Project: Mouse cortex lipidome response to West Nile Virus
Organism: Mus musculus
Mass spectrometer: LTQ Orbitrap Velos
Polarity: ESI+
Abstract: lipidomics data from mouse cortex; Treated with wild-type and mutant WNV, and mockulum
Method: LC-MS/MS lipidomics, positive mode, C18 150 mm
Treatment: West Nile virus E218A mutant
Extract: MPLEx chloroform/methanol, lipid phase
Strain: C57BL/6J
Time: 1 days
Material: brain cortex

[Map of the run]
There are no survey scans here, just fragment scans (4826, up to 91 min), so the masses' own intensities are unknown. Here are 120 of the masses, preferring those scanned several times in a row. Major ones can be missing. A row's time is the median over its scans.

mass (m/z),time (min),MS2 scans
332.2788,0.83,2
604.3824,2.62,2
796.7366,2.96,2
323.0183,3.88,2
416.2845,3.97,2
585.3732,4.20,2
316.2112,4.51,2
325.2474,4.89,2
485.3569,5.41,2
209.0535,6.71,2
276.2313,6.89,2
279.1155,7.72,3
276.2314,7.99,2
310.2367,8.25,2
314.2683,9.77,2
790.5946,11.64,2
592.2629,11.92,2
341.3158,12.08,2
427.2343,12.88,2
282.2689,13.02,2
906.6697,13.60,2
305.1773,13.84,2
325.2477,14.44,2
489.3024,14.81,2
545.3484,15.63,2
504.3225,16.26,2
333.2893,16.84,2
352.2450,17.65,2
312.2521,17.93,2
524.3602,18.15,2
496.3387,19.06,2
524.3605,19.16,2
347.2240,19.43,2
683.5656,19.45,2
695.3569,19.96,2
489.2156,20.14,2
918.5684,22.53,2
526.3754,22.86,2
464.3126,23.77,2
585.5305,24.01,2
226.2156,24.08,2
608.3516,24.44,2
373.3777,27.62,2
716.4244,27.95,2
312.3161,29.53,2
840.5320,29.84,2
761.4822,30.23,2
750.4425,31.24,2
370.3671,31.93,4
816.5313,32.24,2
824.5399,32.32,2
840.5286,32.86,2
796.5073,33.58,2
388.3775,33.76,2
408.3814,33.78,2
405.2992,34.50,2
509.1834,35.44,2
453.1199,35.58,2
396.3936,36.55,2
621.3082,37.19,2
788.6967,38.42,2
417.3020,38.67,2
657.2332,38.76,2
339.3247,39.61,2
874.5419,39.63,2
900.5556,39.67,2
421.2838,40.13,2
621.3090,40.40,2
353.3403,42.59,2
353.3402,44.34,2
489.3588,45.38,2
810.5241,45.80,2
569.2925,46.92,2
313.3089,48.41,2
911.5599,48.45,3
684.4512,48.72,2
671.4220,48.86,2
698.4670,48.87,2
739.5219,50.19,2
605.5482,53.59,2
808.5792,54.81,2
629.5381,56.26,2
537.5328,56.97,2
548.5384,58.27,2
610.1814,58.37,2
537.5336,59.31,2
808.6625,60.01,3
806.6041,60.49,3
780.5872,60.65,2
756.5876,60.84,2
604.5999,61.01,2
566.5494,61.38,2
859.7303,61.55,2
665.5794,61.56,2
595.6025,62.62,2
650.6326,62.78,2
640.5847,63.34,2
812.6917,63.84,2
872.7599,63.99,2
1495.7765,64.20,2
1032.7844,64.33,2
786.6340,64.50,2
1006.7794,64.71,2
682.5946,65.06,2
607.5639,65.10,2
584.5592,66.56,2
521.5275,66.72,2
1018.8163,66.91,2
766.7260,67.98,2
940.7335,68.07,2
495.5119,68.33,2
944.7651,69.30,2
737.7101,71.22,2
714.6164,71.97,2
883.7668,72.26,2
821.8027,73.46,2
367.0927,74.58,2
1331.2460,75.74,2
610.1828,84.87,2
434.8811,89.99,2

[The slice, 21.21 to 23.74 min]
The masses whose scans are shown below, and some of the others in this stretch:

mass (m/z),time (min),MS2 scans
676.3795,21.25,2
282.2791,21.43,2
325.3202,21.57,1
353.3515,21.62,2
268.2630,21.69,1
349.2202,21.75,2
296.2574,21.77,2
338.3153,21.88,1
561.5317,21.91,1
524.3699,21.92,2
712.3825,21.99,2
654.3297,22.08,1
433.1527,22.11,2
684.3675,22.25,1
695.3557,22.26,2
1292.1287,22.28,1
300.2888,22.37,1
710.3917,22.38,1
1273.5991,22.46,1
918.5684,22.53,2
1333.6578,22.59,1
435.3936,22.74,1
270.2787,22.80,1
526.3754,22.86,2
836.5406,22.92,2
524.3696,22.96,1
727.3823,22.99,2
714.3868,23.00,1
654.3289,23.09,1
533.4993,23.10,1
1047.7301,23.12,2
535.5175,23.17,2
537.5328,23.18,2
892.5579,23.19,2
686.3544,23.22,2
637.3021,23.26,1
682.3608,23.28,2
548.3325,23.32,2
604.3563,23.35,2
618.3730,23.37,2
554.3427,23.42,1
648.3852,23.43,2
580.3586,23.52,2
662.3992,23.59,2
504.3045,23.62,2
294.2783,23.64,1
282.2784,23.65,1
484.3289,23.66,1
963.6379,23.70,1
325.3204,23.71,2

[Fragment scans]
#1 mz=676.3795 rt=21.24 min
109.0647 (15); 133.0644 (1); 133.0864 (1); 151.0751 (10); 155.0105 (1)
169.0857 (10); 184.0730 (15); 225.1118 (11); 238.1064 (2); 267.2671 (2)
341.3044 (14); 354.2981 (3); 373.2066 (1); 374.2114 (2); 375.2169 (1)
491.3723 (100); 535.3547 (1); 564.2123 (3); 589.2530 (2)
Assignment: A weak lead: PS 27:3;O, C33H58NO11P, [M+H]+. (p = 0.84).
Annotated peaks: 109.0647 = C7H9O+; 151.0751 = C9H11O2+; 169.0857 = C9H13O3+; 184.0730 = C5H15NO4P+; 225.1118 = C12H17O4+; 341.3044 = C21H41O3+; 491.3723 = C30H51O5+ (C3H8NO6P lost)

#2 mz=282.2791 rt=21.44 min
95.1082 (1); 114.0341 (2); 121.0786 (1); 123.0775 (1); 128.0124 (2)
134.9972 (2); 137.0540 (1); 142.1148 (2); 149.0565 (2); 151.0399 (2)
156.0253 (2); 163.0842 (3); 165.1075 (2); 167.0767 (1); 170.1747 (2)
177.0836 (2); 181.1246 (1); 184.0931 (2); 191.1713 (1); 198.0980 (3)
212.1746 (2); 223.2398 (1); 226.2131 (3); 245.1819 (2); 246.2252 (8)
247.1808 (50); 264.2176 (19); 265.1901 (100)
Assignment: The ion is C18H36NO+. A better scan would help confirm this. Some main peaks are unassigned, so the spectrum may be mixed.

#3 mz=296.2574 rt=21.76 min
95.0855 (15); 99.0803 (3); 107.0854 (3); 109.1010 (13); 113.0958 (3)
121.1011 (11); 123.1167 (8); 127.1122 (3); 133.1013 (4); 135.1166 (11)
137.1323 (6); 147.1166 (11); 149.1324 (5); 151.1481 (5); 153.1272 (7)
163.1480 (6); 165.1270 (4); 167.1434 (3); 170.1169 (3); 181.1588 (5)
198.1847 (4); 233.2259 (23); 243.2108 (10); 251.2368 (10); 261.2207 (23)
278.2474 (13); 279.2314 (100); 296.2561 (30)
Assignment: The ion is C18H34NO2+. (p = 1.00).
Annotated peaks: 95.0855 = C7H11+; 109.1010 = C8H13+ (C10H21NO2 lost); 121.1011 = C9H13+ (C9H21NO2 lost); 123.1167 = C9H15+ (C9H19NO2 lost); 135.1166 = C10H15+ (C8H19NO2 lost); 137.1323 = C10H17+ (C8H17NO2 lost); 147.1166 = C11H15+; 149.1324 = C11H17+ (C7H17NO2 lost); 151.1481 = C11H19+ (C7H15NO2 lost); 153.1272 = C10H17O+ (C8H17NO lost); 163.1480 = C12H19+ (C6H15NO2 lost); 165.1270 = C11H17O+ (C7H17NO lost); 181.1588 = C12H21O+ (C6H13NO lost); 233.2259 = C17H29+ (CH5NO2 lost); 243.2108 = C18H27+ (2 H2O + NH3 lost); 251.2368 = C17H31O+ (CH3NO lost); 261.2207 = C18H29O+ (H2O + NH3 lost); 278.2474 = C18H32NO+ (H2O lost); 279.2314 = C18H31O2+ (NH3 lost); 296.2561 = C18H34NO2+ (precursor)

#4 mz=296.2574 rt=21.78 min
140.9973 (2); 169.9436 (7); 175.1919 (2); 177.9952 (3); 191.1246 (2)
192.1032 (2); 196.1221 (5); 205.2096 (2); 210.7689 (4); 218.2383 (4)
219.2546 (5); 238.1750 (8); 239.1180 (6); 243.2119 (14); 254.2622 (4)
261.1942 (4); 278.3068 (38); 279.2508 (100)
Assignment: Tentative composition C18H34NO2+. Some main peaks are unassigned, so the spectrum may be mixed.

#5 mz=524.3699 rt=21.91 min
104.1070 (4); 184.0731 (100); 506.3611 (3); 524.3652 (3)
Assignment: The ion is C26H55NO7P+. (p = 1.00). Class: Glycerophospholipids.
Annotated peaks: 104.1070 = C5H14NO+; 184.0731 = C5H15NO4P+; 524.3652 = C26H55NO7P+ (precursor)

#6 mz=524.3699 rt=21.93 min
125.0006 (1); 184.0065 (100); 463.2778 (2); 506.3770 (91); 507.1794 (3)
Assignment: The ion is C26H55NO7P+.

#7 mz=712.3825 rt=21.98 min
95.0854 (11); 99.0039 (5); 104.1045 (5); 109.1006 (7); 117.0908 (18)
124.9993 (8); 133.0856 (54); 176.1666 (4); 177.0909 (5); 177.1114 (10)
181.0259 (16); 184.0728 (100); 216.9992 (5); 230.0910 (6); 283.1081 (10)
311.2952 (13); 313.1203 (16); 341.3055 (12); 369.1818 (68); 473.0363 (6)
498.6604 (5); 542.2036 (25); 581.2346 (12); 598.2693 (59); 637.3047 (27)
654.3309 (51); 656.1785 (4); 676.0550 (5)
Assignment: Small ions: 117.0908 C6H13O2+, 109.1006 C8H13+, 95.0854 C7H11+.

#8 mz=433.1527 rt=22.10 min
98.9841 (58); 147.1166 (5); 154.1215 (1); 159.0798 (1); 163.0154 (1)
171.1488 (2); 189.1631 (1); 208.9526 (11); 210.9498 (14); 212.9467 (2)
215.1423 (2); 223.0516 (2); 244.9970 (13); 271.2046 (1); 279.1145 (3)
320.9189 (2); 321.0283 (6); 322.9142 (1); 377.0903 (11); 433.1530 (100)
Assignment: Mass differences fit C4H8 to 377.0903. Small ions: 147.1166 C11H15+.

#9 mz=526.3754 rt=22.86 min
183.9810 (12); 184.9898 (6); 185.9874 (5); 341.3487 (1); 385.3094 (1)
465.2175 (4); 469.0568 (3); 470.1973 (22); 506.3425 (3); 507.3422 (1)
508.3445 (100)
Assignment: Tentative composition C26H55NO7P+. What was isolated is the M+2 isotope of that ion.

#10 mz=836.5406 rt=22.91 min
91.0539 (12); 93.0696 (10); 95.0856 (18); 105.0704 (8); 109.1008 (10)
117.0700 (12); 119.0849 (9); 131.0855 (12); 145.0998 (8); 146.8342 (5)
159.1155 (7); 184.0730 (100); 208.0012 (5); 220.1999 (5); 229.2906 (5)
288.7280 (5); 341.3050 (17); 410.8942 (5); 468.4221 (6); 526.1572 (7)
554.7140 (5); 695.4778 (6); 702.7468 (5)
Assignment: Lipid PS 40:6 (C46H78NO10P, [M+H]+); chains and positions are not fixed. (p = 1.00).
Annotated peaks: 91.0539 = C7H7+; 93.0696 = C7H9+; 95.0856 = C7H11+; 105.0704 = C8H9+; 109.1008 = C8H13+; 117.0700 = C9H9+; 119.0849 = C9H11+; 131.0855 = C10H11+; 184.0730 = C5H15NO4P+; 208.0012 = C5H7NO6P+; 341.3050 = C21H41O3+; 695.4778 = C43H68O5P+

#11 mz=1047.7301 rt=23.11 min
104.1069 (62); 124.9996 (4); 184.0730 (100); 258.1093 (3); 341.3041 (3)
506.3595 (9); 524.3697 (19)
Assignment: The ion is C52H109N2O14P2+. (p = 0.99). Class: Glycerophospholipids.
Annotated peaks: 104.1069 = C5H14NO+; 184.0730 = C5H15NO4P+; 506.3595 = C26H53NO6P+

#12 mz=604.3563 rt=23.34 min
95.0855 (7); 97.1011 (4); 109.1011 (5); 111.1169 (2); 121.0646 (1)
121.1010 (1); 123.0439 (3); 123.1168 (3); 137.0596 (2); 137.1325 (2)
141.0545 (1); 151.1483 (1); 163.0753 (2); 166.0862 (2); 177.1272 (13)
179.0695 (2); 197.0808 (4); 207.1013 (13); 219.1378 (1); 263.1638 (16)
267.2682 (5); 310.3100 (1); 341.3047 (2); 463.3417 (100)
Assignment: Tentative composition C30H55NO9P+. (p = 0.58).
Annotated peaks: 95.0855 = C7H11+; 109.1011 = C8H13+; 177.1272 = C12H17O+; 197.0808 = C10H13O4+; 207.1013 = C12H15O3+; 263.1638 = C16H23O3+; 267.2682 = C18H35O+; 463.3417 = C28H47O5+ (C2H8NO4P lost)

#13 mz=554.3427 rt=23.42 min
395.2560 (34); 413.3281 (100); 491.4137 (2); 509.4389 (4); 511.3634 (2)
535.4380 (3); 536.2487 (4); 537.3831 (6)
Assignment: Tentative composition C26H53NO9P+.

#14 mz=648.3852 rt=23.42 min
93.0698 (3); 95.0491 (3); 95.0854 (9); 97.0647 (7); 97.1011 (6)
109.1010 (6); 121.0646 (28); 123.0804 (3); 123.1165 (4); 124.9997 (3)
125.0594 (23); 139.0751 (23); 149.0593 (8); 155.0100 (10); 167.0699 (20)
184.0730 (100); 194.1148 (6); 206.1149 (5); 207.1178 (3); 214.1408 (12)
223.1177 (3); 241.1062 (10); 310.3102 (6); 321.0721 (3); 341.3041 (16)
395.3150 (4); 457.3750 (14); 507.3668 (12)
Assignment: The ion is C32H59NO10P+. (p = 0.96). Class: Glycerophospholipids.
Annotated peaks: 95.0854 = C7H11+; 97.0647 = C6H9O+; 97.1011 = C7H13+; 109.1010 = C8H13+; 121.0646 = C8H9O+; 125.0594 = C7H9O2+; 139.0751 = C8H11O2+; 149.0593 = C9H9O2+; 155.0100 = C3H8O5P+; 167.0699 = C9H11O3+; 184.0730 = C5H15NO4P+; 241.1062 = C12H17O5+; 310.3102 = C20H40NO+; 341.3041 = C21H41O3+; 395.3150 = C24H43O4+; 507.3668 = C30H51O6+ (C2H8NO4P lost)

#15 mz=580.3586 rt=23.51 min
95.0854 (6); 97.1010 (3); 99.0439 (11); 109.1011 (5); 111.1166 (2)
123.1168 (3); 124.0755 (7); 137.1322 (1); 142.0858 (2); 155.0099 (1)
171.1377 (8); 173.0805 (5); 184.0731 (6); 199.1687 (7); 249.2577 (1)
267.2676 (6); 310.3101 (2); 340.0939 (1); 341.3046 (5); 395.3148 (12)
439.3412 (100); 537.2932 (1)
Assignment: The ion is C28H55NO9P+. (p = 0.99). Class: Glycerophospholipids.
Annotated peaks: 95.0854 = C7H11+; 99.0439 = C5H7O2+; 109.1011 = C8H13+; 124.0755 = C7H10NO+; 171.1377 = C10H19O2+; 173.0805 = C8H13O4+; 184.0731 = C5H15NO4P+; 199.1687 = C12H23O2+; 267.2676 = C18H35O+; 341.3046 = C21H41O3+; 395.3148 = C24H43O4+ (C4H12NO5P lost); 439.3412 = C26H47O5+ (C2H8NO4P lost)

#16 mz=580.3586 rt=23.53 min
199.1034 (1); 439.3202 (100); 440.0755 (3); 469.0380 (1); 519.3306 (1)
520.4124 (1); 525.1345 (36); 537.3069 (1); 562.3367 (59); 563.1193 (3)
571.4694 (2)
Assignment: A weak lead: PE 23:1;O, C28H54NO9P, [M+H]+. A better scan would help confirm this. (p = 0.70).
Annotated peaks: 439.3202 = C25H46NO3P+•

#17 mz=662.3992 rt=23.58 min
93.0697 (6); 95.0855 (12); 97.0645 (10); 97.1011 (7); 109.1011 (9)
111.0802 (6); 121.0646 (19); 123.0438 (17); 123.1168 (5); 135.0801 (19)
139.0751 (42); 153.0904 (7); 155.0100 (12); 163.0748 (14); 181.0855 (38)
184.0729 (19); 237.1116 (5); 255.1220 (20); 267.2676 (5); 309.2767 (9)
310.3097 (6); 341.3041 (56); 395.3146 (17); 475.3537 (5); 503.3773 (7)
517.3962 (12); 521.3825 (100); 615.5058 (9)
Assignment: Mass differences fit C2H8NO4P to 521.3825. Small ions: 123.1168 C9H15+, 123.0438 C7H7O2+, 121.0646 C8H9O+, 111.0802 C7H11O+, 109.1011 C8H13+, 97.1011 C7H13+, 95.0855 C7H11+, 93.0697 C7H9+.

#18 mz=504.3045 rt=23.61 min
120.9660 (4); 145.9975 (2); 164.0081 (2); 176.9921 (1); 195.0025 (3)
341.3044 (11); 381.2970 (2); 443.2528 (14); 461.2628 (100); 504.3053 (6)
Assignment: C23H48NO7P, seen as [M+Na]+: LPE 18:0. The spectrum gives chain length, not branching or attachment site. Class: lysophosphatidylethanolamine.
Annotated peaks: 145.9975 = C2H6NNaO3P+; 164.0081 = C2H8NNaO4P+; 176.9921 = C3H7NaO5P+; 195.0025 = C3H9NaO6P+; 341.3044 = C21H41O3+ (C2H7NNaO4P lost); 381.2970 = C21H42NaO4+ (C2H6NO3P lost); 443.2528 = C21H41NaO6P+ (C2H7NO lost); 461.2628 = C21H43NaO7P+ (C2H5N lost); 504.3053 = C23H48NNaO7P+ (precursor)

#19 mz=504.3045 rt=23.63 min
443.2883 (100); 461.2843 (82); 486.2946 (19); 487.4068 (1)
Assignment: Probably LPE 18:0, C23H48NO7P, as [M+Na]+. A better scan would help confirm this. (p = 0.89).
Annotated peaks: 443.2883 = C22H45NaO5P+ (CH3NO2 lost); 486.2946 = C23H46NNaO6P+ (H2O lost)

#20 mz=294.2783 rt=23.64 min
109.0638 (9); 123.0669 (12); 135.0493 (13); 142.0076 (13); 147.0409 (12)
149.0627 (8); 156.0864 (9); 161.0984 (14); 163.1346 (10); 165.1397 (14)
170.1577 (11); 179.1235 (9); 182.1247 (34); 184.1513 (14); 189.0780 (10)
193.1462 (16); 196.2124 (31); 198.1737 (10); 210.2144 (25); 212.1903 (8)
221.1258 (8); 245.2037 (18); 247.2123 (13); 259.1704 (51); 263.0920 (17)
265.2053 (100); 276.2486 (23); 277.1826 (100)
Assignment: Tentative composition C19H36NO+. A better scan would help confirm this.

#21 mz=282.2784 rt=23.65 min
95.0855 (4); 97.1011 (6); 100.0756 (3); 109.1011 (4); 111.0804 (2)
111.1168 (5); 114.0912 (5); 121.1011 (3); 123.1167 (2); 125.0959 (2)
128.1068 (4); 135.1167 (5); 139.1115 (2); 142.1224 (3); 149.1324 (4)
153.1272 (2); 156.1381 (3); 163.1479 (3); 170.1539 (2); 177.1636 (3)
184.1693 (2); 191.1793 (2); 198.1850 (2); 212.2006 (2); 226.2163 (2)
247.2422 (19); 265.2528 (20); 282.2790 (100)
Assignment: A weak lead: FA 18:1 amide, C18H35NO, [M+H]+. (p = 0.53).
Annotated peaks: 95.0855 = C7H11+ (C11H25NO lost); 97.1011 = C7H13+ (C11H23NO lost); 100.0756 = C5H10NO+ (C13H26 lost); 109.1011 = C8H13+ (C10H23NO lost); 111.0804 = C7H11O+ (C11H25N lost); 111.1168 = C8H15+ (C10H21NO lost); 114.0912 = C6H12NO+ (C12H24 lost); 121.1011 = C9H13+; 123.1167 = C9H15+ (C9H21NO lost); 125.0959 = C8H13O+ (C10H23N lost); 128.1068 = C7H14NO+ (C11H22 lost); 135.1167 = C10H15+; 139.1115 = C9H15O+ (C9H21N lost); 142.1224 = C8H16NO+ (C10H20 lost); 149.1324 = C11H17+; 153.1272 = C10H17O+ (C8H19N lost); 156.1381 = C9H18NO+ (C9H18 lost); 170.1539 = C10H20NO+ (C8H16 lost); 184.1693 = C11H22NO+ (C7H14 lost); 198.1850 = C12H24NO+ (C6H12 lost); 212.2006 = C13H26NO+ (C5H10 lost); 226.2163 = C14H28NO+ (C4H8 lost); 247.2422 = C18H31+ (H2O + NH3 lost); 265.2528 = C18H33O+ (NH3 lost); 282.2790 = C18H36NO+ (precursor)

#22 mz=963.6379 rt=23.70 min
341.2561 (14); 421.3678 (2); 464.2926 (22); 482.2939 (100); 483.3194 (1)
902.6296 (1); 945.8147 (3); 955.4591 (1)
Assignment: The ion is C46H97N2O14P2+. A better scan would help confirm this. (p = 0.90).
Annotated peaks: 341.2561 = C15H38N2O4P+

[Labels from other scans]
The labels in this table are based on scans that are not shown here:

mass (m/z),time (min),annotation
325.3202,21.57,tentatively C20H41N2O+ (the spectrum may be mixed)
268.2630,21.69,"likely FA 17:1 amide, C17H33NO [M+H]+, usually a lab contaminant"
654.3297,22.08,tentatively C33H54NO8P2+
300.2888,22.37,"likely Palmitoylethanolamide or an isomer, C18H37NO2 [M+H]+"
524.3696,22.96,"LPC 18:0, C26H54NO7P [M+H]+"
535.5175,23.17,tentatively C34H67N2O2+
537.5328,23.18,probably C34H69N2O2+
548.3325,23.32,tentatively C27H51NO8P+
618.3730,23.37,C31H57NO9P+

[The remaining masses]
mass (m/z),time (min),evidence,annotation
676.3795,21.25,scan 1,"tentatively PS 27:3;O, C33H58NO11P [M+H]+"
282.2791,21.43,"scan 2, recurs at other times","probably C18H36NO+ (the spectrum may be mixed) (perhaps background, or a peak's tail)"
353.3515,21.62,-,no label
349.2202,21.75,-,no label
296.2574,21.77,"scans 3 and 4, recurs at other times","C18H34NO2+ (perhaps background, or a peak's tail)"
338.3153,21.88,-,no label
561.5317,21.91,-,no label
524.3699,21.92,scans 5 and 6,C26H55NO7P+
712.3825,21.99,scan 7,no label
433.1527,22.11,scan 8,no label
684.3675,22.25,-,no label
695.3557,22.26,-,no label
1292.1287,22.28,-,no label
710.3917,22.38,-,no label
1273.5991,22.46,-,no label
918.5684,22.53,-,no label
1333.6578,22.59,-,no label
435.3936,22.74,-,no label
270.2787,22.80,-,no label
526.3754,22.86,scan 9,perhaps an isotope peak of C26H55NO7P+
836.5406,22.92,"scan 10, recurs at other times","PS 40:6, C46H78NO10P [M+H]+ (perhaps background, or a peak's tail)"
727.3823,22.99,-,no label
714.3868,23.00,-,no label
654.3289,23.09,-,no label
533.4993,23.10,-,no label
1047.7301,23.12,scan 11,C52H109N2O14P2+
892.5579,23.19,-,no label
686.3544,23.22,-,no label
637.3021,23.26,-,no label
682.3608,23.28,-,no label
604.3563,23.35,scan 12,tentatively C30H55NO9P+
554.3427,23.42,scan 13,tentatively C26H53NO9P+
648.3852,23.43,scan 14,C32H59NO10P+
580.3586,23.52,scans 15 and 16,"tentatively PE 23:1;O, C28H54NO9P [M+H]+"
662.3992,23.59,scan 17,no label
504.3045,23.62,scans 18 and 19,"putatively LPE 18:0, C23H48NO7P [M+Na]+"
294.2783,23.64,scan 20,tentatively C19H36NO+
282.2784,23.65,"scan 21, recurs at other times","tentatively FA 18:1 amide, C18H35NO [M+H]+, usually a lab contaminant (perhaps background, or a peak's tail)"
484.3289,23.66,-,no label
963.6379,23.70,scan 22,probably C46H97N2O14P2+
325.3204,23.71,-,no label